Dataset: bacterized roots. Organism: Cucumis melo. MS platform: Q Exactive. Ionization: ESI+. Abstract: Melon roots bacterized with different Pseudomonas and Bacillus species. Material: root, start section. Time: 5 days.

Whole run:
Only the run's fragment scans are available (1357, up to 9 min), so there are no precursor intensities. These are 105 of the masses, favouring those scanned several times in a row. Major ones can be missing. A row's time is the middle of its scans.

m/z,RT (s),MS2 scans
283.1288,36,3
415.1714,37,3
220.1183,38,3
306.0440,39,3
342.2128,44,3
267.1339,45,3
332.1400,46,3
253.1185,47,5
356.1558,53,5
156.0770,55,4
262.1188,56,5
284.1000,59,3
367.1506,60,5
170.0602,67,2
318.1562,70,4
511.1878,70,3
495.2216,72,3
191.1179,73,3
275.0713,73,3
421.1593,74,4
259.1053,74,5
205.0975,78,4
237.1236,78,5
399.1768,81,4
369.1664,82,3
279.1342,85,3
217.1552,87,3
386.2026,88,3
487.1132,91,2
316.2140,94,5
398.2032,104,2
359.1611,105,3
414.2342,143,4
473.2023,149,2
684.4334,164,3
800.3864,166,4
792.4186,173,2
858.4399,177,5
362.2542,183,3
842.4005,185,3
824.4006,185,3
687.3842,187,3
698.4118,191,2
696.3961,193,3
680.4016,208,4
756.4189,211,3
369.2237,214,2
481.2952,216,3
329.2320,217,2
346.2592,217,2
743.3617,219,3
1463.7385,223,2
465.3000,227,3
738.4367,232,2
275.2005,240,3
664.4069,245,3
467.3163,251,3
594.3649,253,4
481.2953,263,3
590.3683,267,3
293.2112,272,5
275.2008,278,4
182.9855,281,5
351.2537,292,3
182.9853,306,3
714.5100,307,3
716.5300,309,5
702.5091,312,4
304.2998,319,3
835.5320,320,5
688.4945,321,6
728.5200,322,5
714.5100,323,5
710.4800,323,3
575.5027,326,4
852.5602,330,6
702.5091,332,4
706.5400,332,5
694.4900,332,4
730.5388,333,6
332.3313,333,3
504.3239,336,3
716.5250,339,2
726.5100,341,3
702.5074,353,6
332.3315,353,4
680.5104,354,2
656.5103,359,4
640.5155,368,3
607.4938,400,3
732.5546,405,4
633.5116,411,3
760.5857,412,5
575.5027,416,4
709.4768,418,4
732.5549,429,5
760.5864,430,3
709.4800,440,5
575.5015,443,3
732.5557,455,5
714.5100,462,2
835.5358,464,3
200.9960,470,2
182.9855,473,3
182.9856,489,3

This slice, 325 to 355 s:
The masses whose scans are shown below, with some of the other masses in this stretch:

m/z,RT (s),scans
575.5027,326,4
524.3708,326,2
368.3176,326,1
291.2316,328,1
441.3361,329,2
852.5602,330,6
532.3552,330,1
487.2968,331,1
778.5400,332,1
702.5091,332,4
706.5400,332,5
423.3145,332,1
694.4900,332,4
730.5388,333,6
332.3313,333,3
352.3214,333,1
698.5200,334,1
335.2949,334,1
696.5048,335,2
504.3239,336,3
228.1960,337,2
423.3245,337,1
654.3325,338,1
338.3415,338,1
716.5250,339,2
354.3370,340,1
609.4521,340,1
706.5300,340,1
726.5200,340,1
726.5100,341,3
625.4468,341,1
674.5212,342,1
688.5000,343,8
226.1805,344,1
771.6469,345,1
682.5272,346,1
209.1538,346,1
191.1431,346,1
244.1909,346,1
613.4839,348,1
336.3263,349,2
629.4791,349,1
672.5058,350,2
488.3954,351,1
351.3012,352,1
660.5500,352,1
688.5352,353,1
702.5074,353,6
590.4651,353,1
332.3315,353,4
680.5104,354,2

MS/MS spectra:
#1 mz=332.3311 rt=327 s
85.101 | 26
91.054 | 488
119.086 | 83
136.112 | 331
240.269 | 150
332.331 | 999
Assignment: Composition C23H42N+; not identified further. Class: Benzene and substituted derivatives.
Peak formulas, by exact mass: 332.331: C23H42N+ (precursor); 240.269: C16H34N+ loss of C7H8; 136.112: C9H14N+; 119.086: C9H11+; 91.054: C7H7+; 85.101: C6H13+

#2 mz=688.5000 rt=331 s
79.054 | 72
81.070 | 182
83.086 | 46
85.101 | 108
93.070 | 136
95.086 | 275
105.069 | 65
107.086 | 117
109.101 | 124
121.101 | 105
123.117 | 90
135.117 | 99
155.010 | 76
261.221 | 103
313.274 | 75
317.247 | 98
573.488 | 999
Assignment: Low-mass fragments fit 135.117 C10H15+, 123.117 C9H15+, 109.101 C8H13+, 107.086 C8H11+, 105.069 C8H9+, 95.086 C7H11+, 93.070 C7H9+, 85.101 C6H13+, 81.070 C6H9+, 79.054 C6H7+. No confident formula. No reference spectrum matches.

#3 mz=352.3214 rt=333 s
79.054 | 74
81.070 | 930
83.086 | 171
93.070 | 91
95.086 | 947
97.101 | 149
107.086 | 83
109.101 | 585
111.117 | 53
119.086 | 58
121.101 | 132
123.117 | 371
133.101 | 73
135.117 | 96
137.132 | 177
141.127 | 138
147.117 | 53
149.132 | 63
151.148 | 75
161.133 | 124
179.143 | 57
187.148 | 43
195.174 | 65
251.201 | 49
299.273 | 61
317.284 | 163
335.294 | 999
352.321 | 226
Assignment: Composition C22H42NO2+; not identified further.
Peak formulas, by exact mass: 352.321: C22H42NO2+ (precursor); 335.294: C22H39O2+ loss of NH3; 317.284: C22H37O+ loss of H2O + NH3; 299.273: C22H35+ loss of 2 H2O + NH3; 251.201: C16H27O2+; 195.174: C13H23O+; 187.148: C14H19+; 179.143: C12H19O+; 161.133: C12H17+; 151.148: C11H19+; 149.132: C11H17+; 147.117: C11H15+; 141.127: C9H17O+; 137.132: C10H17+; 135.117: C10H15+; 133.101: C10H13+; 123.117: C9H15+; 119.086: C9H11+; 111.117: C8H15+; 109.101: C8H13+; 107.086: C8H11+; 97.101: C7H13+; 95.086: C7H11+; 93.070: C7H9+; 83.086: C6H11+; 81.070: C6H9+; 79.054: C6H7+

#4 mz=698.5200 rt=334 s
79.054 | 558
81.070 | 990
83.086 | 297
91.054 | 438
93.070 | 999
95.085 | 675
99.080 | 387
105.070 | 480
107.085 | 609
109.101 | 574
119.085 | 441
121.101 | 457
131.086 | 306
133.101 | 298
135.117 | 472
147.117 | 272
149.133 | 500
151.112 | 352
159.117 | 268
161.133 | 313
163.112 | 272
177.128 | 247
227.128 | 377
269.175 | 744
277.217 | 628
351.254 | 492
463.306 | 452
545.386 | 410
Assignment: Tentative composition C39H72NO9+.
Peak formulas, by exact mass: 351.254: C21H35O4+; 277.217: C18H29O2+; 269.175: C15H25O4+; 227.128: C12H19O4+; 177.128: C12H17O+; 163.112: C11H15O+; 161.133: C12H17+; 159.117: C12H15+; 151.112: C10H15O+; 149.133: C11H17+; 147.117: C11H15+; 135.117: C10H15+; 133.101: C10H13+; 131.086: C10H11+; 119.085: C9H11+; 109.101: C8H13+; 107.085: C8H11+; 105.070: C8H9+; 99.080: C6H11O+; 95.085: C7H11+; 93.070: C7H9+; 91.054: C7H7+; 83.086: C6H11+; 81.070: C6H9+; 79.054: C6H7+

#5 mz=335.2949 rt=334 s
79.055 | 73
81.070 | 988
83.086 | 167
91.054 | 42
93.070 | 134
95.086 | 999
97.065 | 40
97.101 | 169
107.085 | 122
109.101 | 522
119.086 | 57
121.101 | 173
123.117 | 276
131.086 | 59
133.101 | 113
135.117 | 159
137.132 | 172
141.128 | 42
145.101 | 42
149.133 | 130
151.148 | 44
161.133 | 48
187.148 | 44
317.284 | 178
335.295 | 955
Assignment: Composition C22H39O2+; not identified further.
Peak formulas, by exact mass: 335.295: C22H39O2+ (precursor); 317.284: C22H37O+ loss of H2O; 161.133: C12H17+; 151.148: C11H19+; 149.133: C11H17+; 145.101: C11H13+; 141.128: C9H17O+; 137.132: C10H17+; 135.117: C10H15+; 133.101: C10H13+; 131.086: C10H11+; 123.117: C9H15+; 119.086: C9H11+; 109.101: C8H13+; 107.085: C8H11+; 97.101: C7H13+; 97.065: C6H9O+; 95.086: C7H11+; 93.070: C7H9+; 91.054: C7H7+; 83.086: C6H11+; 81.070: C6H9+; 79.055: C6H7+

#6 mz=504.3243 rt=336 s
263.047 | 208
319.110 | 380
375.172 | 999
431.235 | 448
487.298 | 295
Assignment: Tentatively CC(C)(C)c1cc2c(c(C(C)(C)C)c1)OP(=O)(O)Oc1c(cc(C(C)(C)C)cc1C(C)(C)C)C2 (C29H43O4P, [M+NH4]+).
Chance of each structure for C29H43O4P [M+NH4]+: 63% CC(C)(C)c1cc2c(c(C(C)(C)C)c1)OP(=O)(O)Oc1c(cc(C(C)(C)C)cc1C(C)(C)C)C2; 37% something else
Peak formulas, by exact mass: 487.298: C29H44O4P+ loss of NH3; 431.235: C25H36O4P+ loss of C4H11N; 375.172: C21H28O4P+; 319.110: C17H20O4P+; 263.047: C13H12O4P+

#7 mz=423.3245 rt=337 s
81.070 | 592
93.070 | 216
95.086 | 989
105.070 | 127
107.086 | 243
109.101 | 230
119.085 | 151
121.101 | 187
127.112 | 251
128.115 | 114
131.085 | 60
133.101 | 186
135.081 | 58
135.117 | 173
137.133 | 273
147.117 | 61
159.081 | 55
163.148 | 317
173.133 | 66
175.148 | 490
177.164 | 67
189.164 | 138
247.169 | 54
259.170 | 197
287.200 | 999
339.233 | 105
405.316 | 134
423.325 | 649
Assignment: Tentative composition C29H43O2+.
Peak formulas, by exact mass: 423.325: C29H43O2+ (precursor); 405.316: C29H41O+ loss of H2O; 339.233: C23H31O2+ loss of C6H12; 287.200: C19H27O2+; 259.170: C17H23O2+; 247.169: C16H23O2+; 189.164: C14H21+; 177.164: C13H21+; 175.148: C13H19+; 173.133: C13H17+; 163.148: C12H19+; 159.081: C11H11O+; 147.117: C11H15+; 137.133: C10H17+; 135.117: C10H15+; 135.081: C9H11O+; 133.101: C10H13+; 131.085: C10H11+; 127.112: C8H15O+; 119.085: C9H11+; 109.101: C8H13+; 107.086: C8H11+; 105.070: C8H9+; 95.086: C7H11+; 93.070: C7H9+; 81.070: C6H9+

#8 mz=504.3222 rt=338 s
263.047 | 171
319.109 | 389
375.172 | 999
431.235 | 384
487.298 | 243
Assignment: Tentatively CC(C)(C)c1cc2c(c(C(C)(C)C)c1)OP(=O)(O)Oc1c(cc(C(C)(C)C)cc1C(C)(C)C)C2 (C29H43O4P, [M+NH4]+).
Chance of each structure for C29H43O4P [M+NH4]+: 63% CC(C)(C)c1cc2c(c(C(C)(C)C)c1)OP(=O)(O)Oc1c(cc(C(C)(C)C)cc1C(C)(C)C)C2; 37% something else
Peak formulas, by exact mass: 487.298: C29H44O4P+ loss of NH3; 431.235: C25H36O4P+ loss of C4H11N; 375.172: C21H28O4P+; 319.109: C17H20O4P+; 263.047: C13H12O4P+

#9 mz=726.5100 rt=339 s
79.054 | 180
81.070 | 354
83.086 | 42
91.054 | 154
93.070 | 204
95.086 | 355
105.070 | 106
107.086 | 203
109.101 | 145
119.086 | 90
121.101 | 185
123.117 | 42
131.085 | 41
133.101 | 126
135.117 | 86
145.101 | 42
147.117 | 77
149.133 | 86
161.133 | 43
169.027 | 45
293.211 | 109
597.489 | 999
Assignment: [M+NH4]+ of C40H69O8P; a weak lead is CCC=CCC=CCC=CCCCCCCCC(=O)OC(COC(=O)CCCCCCCC=CCC=CCCCCC)COP(=O)(O)OC or something close to it. Class: Glycerophospholipids.
Peak formulas, by exact mass: 293.211: C18H29O3+; 169.027: C4H10O5P+; 161.133: C12H17+; 149.133: C11H17+; 147.117: C11H15+; 145.101: C11H13+; 135.117: C10H15+; 133.101: C10H13+; 131.085: C10H11+; 123.117: C9H15+; 119.086: C9H11+; 109.101: C8H13+; 107.086: C8H11+; 105.070: C8H9+; 95.086: C7H11+; 93.070: C7H9+; 91.054: C7H7+; 83.086: C6H11+; 81.070: C6H9+; 79.054: C6H7+

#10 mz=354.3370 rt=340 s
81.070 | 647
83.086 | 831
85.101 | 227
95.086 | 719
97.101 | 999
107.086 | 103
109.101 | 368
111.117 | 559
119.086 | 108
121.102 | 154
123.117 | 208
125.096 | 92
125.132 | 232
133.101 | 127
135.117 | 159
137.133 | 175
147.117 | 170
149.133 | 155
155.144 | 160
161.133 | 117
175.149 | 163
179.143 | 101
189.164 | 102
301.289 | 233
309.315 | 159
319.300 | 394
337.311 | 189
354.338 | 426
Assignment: Composition C22H44NO2+; not identified further.
Peak formulas, by exact mass: 354.338: C22H44NO2+ (precursor); 337.311: C22H41O2+ loss of NH3; 319.300: C22H39O+ loss of H2O + NH3; 309.315: C21H41O+ loss of CH3NO; 301.289: C22H37+ loss of 2 H2O + NH3; 189.164: C14H21+; 179.143: C12H19O+; 175.149: C13H19+; 161.133: C12H17+; 155.144: C10H19O+; 149.133: C11H17+; 147.117: C11H15+; 137.133: C10H17+; 135.117: C10H15+; 133.101: C10H13+; 125.132: C9H17+; 125.096: C8H13O+; 123.117: C9H15+; 119.086: C9H11+; 111.117: C8H15+; 109.101: C8H13+; 107.086: C8H11+; 97.101: C7H13+; 95.086: C7H11+; 85.101: C6H13+; 83.086: C6H11+; 81.070: C6H9+

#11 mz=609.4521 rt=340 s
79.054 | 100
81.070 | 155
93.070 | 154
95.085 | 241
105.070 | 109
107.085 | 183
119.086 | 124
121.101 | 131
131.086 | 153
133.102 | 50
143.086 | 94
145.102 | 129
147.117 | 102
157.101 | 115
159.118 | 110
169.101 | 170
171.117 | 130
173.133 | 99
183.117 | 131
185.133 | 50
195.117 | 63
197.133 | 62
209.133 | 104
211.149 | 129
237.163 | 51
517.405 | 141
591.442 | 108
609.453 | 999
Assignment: Composition C39H61O5+; not identified further.
Peak formulas, by exact mass: 609.453: C39H61O5+ (precursor); 591.442: C39H59O4+ loss of H2O; 517.405: C36H53O2+ loss of C3H8O3; 237.163: C18H21+; 211.149: C16H19+; 209.133: C16H17+; 197.133: C15H17+; 195.117: C15H15+; 185.133: C14H17+; 183.117: C14H15+; 173.133: C13H17+; 171.117: C13H15+; 169.101: C13H13+; 159.118: C12H15+; 157.101: C12H13+; 147.117: C11H15+; 145.102: C11H13+; 143.086: C11H11+; 133.102: C10H13+; 131.086: C10H11+; 119.086: C9H11+; 107.085: C8H11+; 105.070: C8H9+; 95.085: C7H11+; 93.070: C7H9+; 81.070: C6H9+; 79.054: C6H7+

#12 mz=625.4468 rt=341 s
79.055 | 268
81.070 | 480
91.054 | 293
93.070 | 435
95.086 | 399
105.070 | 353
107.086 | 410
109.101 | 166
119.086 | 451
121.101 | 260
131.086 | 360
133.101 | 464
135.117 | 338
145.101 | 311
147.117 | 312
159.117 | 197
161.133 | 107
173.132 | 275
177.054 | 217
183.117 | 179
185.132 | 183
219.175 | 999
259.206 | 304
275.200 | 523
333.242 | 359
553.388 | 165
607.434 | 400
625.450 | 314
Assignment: Tentative composition C39H61O6+.
Peak formulas, by exact mass: 625.450: C39H61O6+ (precursor); 607.434: C39H59O5+ loss of H2O; 553.388: C35H53O5+ loss of C4H8O; 333.242: C21H33O3+; 275.200: C18H27O2+; 259.206: C18H27O+; 219.175: C15H23O+; 185.132: C14H17+; 183.117: C14H15+; 177.054: C10H9O3+; 173.132: C13H17+; 161.133: C12H17+; 159.117: C12H15+; 147.117: C11H15+; 145.101: C11H13+; 135.117: C10H15+; 133.101: C10H13+; 131.086: C10H11+; 119.086: C9H11+; 109.101: C8H13+; 107.086: C8H11+; 105.070: C8H9+; 95.086: C7H11+; 93.070: C7H9+; 91.054: C7H7+; 81.070: C6H9+; 79.055: C6H7+

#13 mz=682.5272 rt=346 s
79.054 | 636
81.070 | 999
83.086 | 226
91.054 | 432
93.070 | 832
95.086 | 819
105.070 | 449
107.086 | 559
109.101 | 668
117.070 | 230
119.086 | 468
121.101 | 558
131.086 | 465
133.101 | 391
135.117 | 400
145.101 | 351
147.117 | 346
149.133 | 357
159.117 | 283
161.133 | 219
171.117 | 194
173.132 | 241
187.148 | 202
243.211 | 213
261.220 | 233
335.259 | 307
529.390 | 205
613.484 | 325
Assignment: Formula candidates: C39H72NO8+, score 0.78. Under C39H72NO8+: fragments: 335.259 C21H35O3+, 243.211 C18H27+, 187.148 C14H19+, 173.132 C13H17+, 171.117 C13H15+, 161.133 C12H17+, 159.117 C12H15+, 149.133 C11H17+, 147.117 C11H15+, 145.101 C11H13+, 135.117 C10H15+, 133.101 C10H13+, 131.086 C10H11+, 119.086 C9H11+, 117.070 C9H9+, 109.101 C8H13+, 107.086 C8H11+, 105.070 C8H9+, 95.086 C7H11+, 93.070 C7H9+, 91.054 C7H7+, 83.086 C6H11+, 81.070 C6H9+, 79.054 C6H7+. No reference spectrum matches.

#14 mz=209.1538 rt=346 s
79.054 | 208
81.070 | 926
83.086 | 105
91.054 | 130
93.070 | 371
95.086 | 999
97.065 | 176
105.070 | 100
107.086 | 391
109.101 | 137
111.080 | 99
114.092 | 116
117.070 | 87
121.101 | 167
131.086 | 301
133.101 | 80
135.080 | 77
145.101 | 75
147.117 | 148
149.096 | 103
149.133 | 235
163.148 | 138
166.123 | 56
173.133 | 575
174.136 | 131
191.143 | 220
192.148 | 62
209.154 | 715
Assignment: Composition C13H21O2+; not identified further.
Peak formulas, by exact mass: 209.154: C13H21O2+ (precursor); 191.143: C13H19O+ loss of H2O; 173.133: C13H17+ loss of 2 H2O; 163.148: C12H19+ loss of CH2O2; 149.133: C11H17+ loss of C2H4O2; 149.096: C10H13O+ loss of C3H8O; 147.117: C11H15+ loss of C2H6O2; 145.101: C11H13+; 135.080: C9H11O+ loss of C4H10O; 133.101: C10H13+ loss of C3H8O2; 131.086: C10H11+; 111.080: C7H11O+ loss of C6H10O; 109.101: C8H13+; 107.086: C8H11+; 105.070: C8H9+; 97.065: C6H9O+; 95.086: C7H11+; 93.070: C7H9+; 91.054: C7H7+; 83.086: C6H11+; 81.070: C6H9+; 79.054: C6H7+

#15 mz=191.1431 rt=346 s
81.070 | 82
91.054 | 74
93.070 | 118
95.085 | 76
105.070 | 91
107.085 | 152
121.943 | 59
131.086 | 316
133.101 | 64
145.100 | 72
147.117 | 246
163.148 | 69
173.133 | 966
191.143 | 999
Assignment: Composition C13H19O+; not identified further.
Peak formulas, by exact mass: 191.143: C13H19O+ (precursor); 173.133: C13H17+ loss of H2O; 163.148: C12H19+ loss of CO; 147.117: C11H15+ loss of C2H4O; 145.100: C11H13+ loss of C2H6O; 133.101: C10H13+ loss of C3H6O; 131.086: C10H11+ loss of C3H8O; 107.085: C8H11+ loss of C5H8O; 105.070: C8H9+ loss of C5H10O; 95.085: C7H11+ loss of C6H8O; 93.070: C7H9+ loss of C6H10O; 91.054: C7H7+; 81.070: C6H9+

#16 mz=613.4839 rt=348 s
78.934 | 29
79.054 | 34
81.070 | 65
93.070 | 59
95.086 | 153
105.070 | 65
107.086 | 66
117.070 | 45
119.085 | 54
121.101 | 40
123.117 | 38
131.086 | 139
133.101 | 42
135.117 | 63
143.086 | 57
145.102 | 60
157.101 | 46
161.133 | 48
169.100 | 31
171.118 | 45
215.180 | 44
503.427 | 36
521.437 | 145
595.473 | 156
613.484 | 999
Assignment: Composition C39H65O5+; not identified further.
Peak formulas, by exact mass: 613.484: C39H65O5+ (precursor); 595.473: C39H63O4+ loss of H2O; 521.437: C36H57O2+ loss of C3H8O3; 503.427: C36H55O+; 215.180: C16H23+; 171.118: C13H15+; 169.100: C13H13+; 161.133: C12H17+; 157.101: C12H13+; 145.102: C11H13+; 143.086: C11H11+; 135.117: C10H15+; 133.101: C10H13+; 131.086: C10H11+; 123.117: C9H15+; 119.085: C9H11+; 117.070: C9H9+; 107.086: C8H11+; 105.070: C8H9+; 95.086: C7H11+; 93.070: C7H9+; 81.070: C6H9+; 79.054: C6H7+

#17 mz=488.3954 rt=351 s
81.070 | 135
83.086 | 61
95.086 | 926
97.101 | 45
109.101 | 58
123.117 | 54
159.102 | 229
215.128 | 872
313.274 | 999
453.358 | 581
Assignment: Composition C27H54NO6+; not identified further. Class: Glycerolipids.
Peak formulas, by exact mass: 453.358: C27H49O5+ loss of H2O + NH3; 313.274: C19H37O3+; 215.128: C11H19O4+; 159.102: C8H15O3+; 123.117: C9H15+; 109.101: C8H13+; 97.101: C7H13+; 95.086: C7H11+; 83.086: C6H11+; 81.070: C6H9+

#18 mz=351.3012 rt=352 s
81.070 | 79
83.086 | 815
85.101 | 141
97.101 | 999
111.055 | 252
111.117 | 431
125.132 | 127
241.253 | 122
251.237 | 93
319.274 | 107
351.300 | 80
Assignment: Tentative composition C21H39N2O2+.
Peak formulas, by exact mass: 351.300: C21H39N2O2+ (precursor); 319.274: C20H35N2O+ loss of CH4O; 251.237: C17H31O+; 241.253: C16H33O+; 125.132: C9H17+; 111.117: C8H15+; 111.055: C5H7N2O+; 97.101: C7H13+; 85.101: C6H13+; 83.086: C6H11+; 81.070: C6H9+

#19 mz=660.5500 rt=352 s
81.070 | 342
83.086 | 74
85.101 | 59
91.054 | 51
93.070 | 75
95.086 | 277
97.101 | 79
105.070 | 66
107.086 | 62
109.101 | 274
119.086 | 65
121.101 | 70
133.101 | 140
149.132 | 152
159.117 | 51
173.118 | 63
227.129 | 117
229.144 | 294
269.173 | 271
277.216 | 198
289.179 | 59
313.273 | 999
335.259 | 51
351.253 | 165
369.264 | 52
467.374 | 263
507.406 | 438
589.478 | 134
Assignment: Low-mass fragments fit 173.118 C9H17O3+, 159.117 C12H15+, 149.132 C11H17+, 133.101 C10H13+, 119.086 C9H11+, 109.101 C8H13+, 107.086 C8H11+, 105.070 C8H9+, 97.101 C7H13+, 95.086 C7H11+, 93.070 C7H9+, 91.054 C7H7+, 85.101 C6H13+, 83.086 C6H11+, 81.070 C6H9+. No confident formula. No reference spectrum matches.

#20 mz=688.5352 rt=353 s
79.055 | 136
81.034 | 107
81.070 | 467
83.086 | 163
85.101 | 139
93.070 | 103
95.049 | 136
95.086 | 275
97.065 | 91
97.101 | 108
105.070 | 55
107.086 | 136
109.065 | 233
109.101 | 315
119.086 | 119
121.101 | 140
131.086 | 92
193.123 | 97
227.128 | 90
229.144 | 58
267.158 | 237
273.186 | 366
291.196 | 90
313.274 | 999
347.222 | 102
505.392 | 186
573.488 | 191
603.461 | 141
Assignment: Formula candidates: C38H74NO9+, score 0.75. Top candidate: [M+H]+ of C38H73NO9. Under C38H74NO9+: assigned product ions: 603.461 C37H63O6+, 573.488 C37H65O4+, 347.222 C21H31O4+, 313.274 C19H37O3+, 291.196 C18H27O3+, 273.186 C18H25O2+, 267.158 C15H23O4+, 229.144 C12H21O4+, 227.128 C12H19O4+, 193.123 C12H17O2+, 131.086 C10H11+, 119.086 C9H11+, 109.101 C8H13+, 109.065 C7H9O+, 107.086 C8H11+, 105.070 C8H9+, 97.101 C7H13+, 97.065 C6H9O+, 95.086 C7H11+, 95.049 C6H7O+, 93.070 C7H9+, 85.101 C6H13+, 83.086 C6H11+, 81.070 C6H9+, 81.034 C5H5O+, 79.055 C6H7+. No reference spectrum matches.

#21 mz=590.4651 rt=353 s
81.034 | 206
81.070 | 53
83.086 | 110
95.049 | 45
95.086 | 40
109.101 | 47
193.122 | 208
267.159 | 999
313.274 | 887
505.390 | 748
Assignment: Ion C32H64NO8+, likely [M+NH4]+ of C32H60O8; structure open.
Peak formulas, by exact mass: 505.390: C31H53O5+; 313.274: C19H37O3+; 267.159: C15H23O4+; 193.122: C12H17O2+; 109.101: C8H13+; 95.086: C7H11+; 95.049: C6H7O+; 83.086: C6H11+; 81.070: C6H9+; 81.034: C5H5O+

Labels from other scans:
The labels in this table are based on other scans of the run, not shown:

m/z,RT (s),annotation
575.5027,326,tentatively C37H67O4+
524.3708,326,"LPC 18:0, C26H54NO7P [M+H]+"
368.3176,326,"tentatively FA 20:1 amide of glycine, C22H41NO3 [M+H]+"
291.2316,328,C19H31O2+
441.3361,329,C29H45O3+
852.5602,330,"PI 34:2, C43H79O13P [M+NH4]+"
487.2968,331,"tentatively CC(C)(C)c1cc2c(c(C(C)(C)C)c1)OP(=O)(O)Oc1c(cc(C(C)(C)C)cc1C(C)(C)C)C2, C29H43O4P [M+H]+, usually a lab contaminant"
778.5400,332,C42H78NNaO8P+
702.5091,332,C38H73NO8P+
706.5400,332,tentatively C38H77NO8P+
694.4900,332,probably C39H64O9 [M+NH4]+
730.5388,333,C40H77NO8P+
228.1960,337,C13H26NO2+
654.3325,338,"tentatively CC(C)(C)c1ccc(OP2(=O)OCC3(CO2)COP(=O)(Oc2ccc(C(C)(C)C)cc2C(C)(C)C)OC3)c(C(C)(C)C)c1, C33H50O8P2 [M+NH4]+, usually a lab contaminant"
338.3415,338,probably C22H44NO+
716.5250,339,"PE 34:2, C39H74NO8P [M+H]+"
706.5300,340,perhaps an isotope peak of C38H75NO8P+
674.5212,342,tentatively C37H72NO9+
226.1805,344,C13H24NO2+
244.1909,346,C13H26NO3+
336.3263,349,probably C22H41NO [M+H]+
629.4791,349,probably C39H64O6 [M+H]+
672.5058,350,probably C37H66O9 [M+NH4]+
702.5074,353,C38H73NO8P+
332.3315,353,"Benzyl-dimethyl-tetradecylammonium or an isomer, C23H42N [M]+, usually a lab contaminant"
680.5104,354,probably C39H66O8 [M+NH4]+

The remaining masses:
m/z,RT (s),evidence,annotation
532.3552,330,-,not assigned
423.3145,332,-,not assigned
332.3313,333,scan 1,C23H42N+
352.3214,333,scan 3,C22H42NO2+
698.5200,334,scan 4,tentatively C39H72NO9+
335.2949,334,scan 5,C22H39O2+
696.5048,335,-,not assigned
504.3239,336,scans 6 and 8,"tentatively CC(C)(C)c1cc2c(c(C(C)(C)C)c1)OP(=O)(O)Oc1c(cc(C(C)(C)C)cc1C(C)(C)C)C2, C29H43O4P [M+NH4]+, usually a lab contaminant"
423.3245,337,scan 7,tentatively C29H43O2+
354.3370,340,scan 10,C22H44NO2+
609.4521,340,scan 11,C39H61O5+
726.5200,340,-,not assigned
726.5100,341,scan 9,"tentatively CCC=CCC=CCC=CCCCCCCCC(=O)OC(COC(=O)CCCCCCCC=CCC=CCCCCC)COP(=O)(O)OC or an isomer, C40H69O8P [M+NH4]+"
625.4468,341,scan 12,tentatively C39H61O6+
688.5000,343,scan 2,not assigned
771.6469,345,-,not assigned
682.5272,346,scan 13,not assigned
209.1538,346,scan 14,C13H21O2+
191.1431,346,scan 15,C13H19O+
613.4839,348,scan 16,C39H65O5+
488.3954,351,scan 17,C27H54NO6+
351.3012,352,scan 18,tentatively C21H39N2O2+
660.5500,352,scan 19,not assigned
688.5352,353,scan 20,not assigned
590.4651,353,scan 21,probably C32H60O8 [M+NH4]+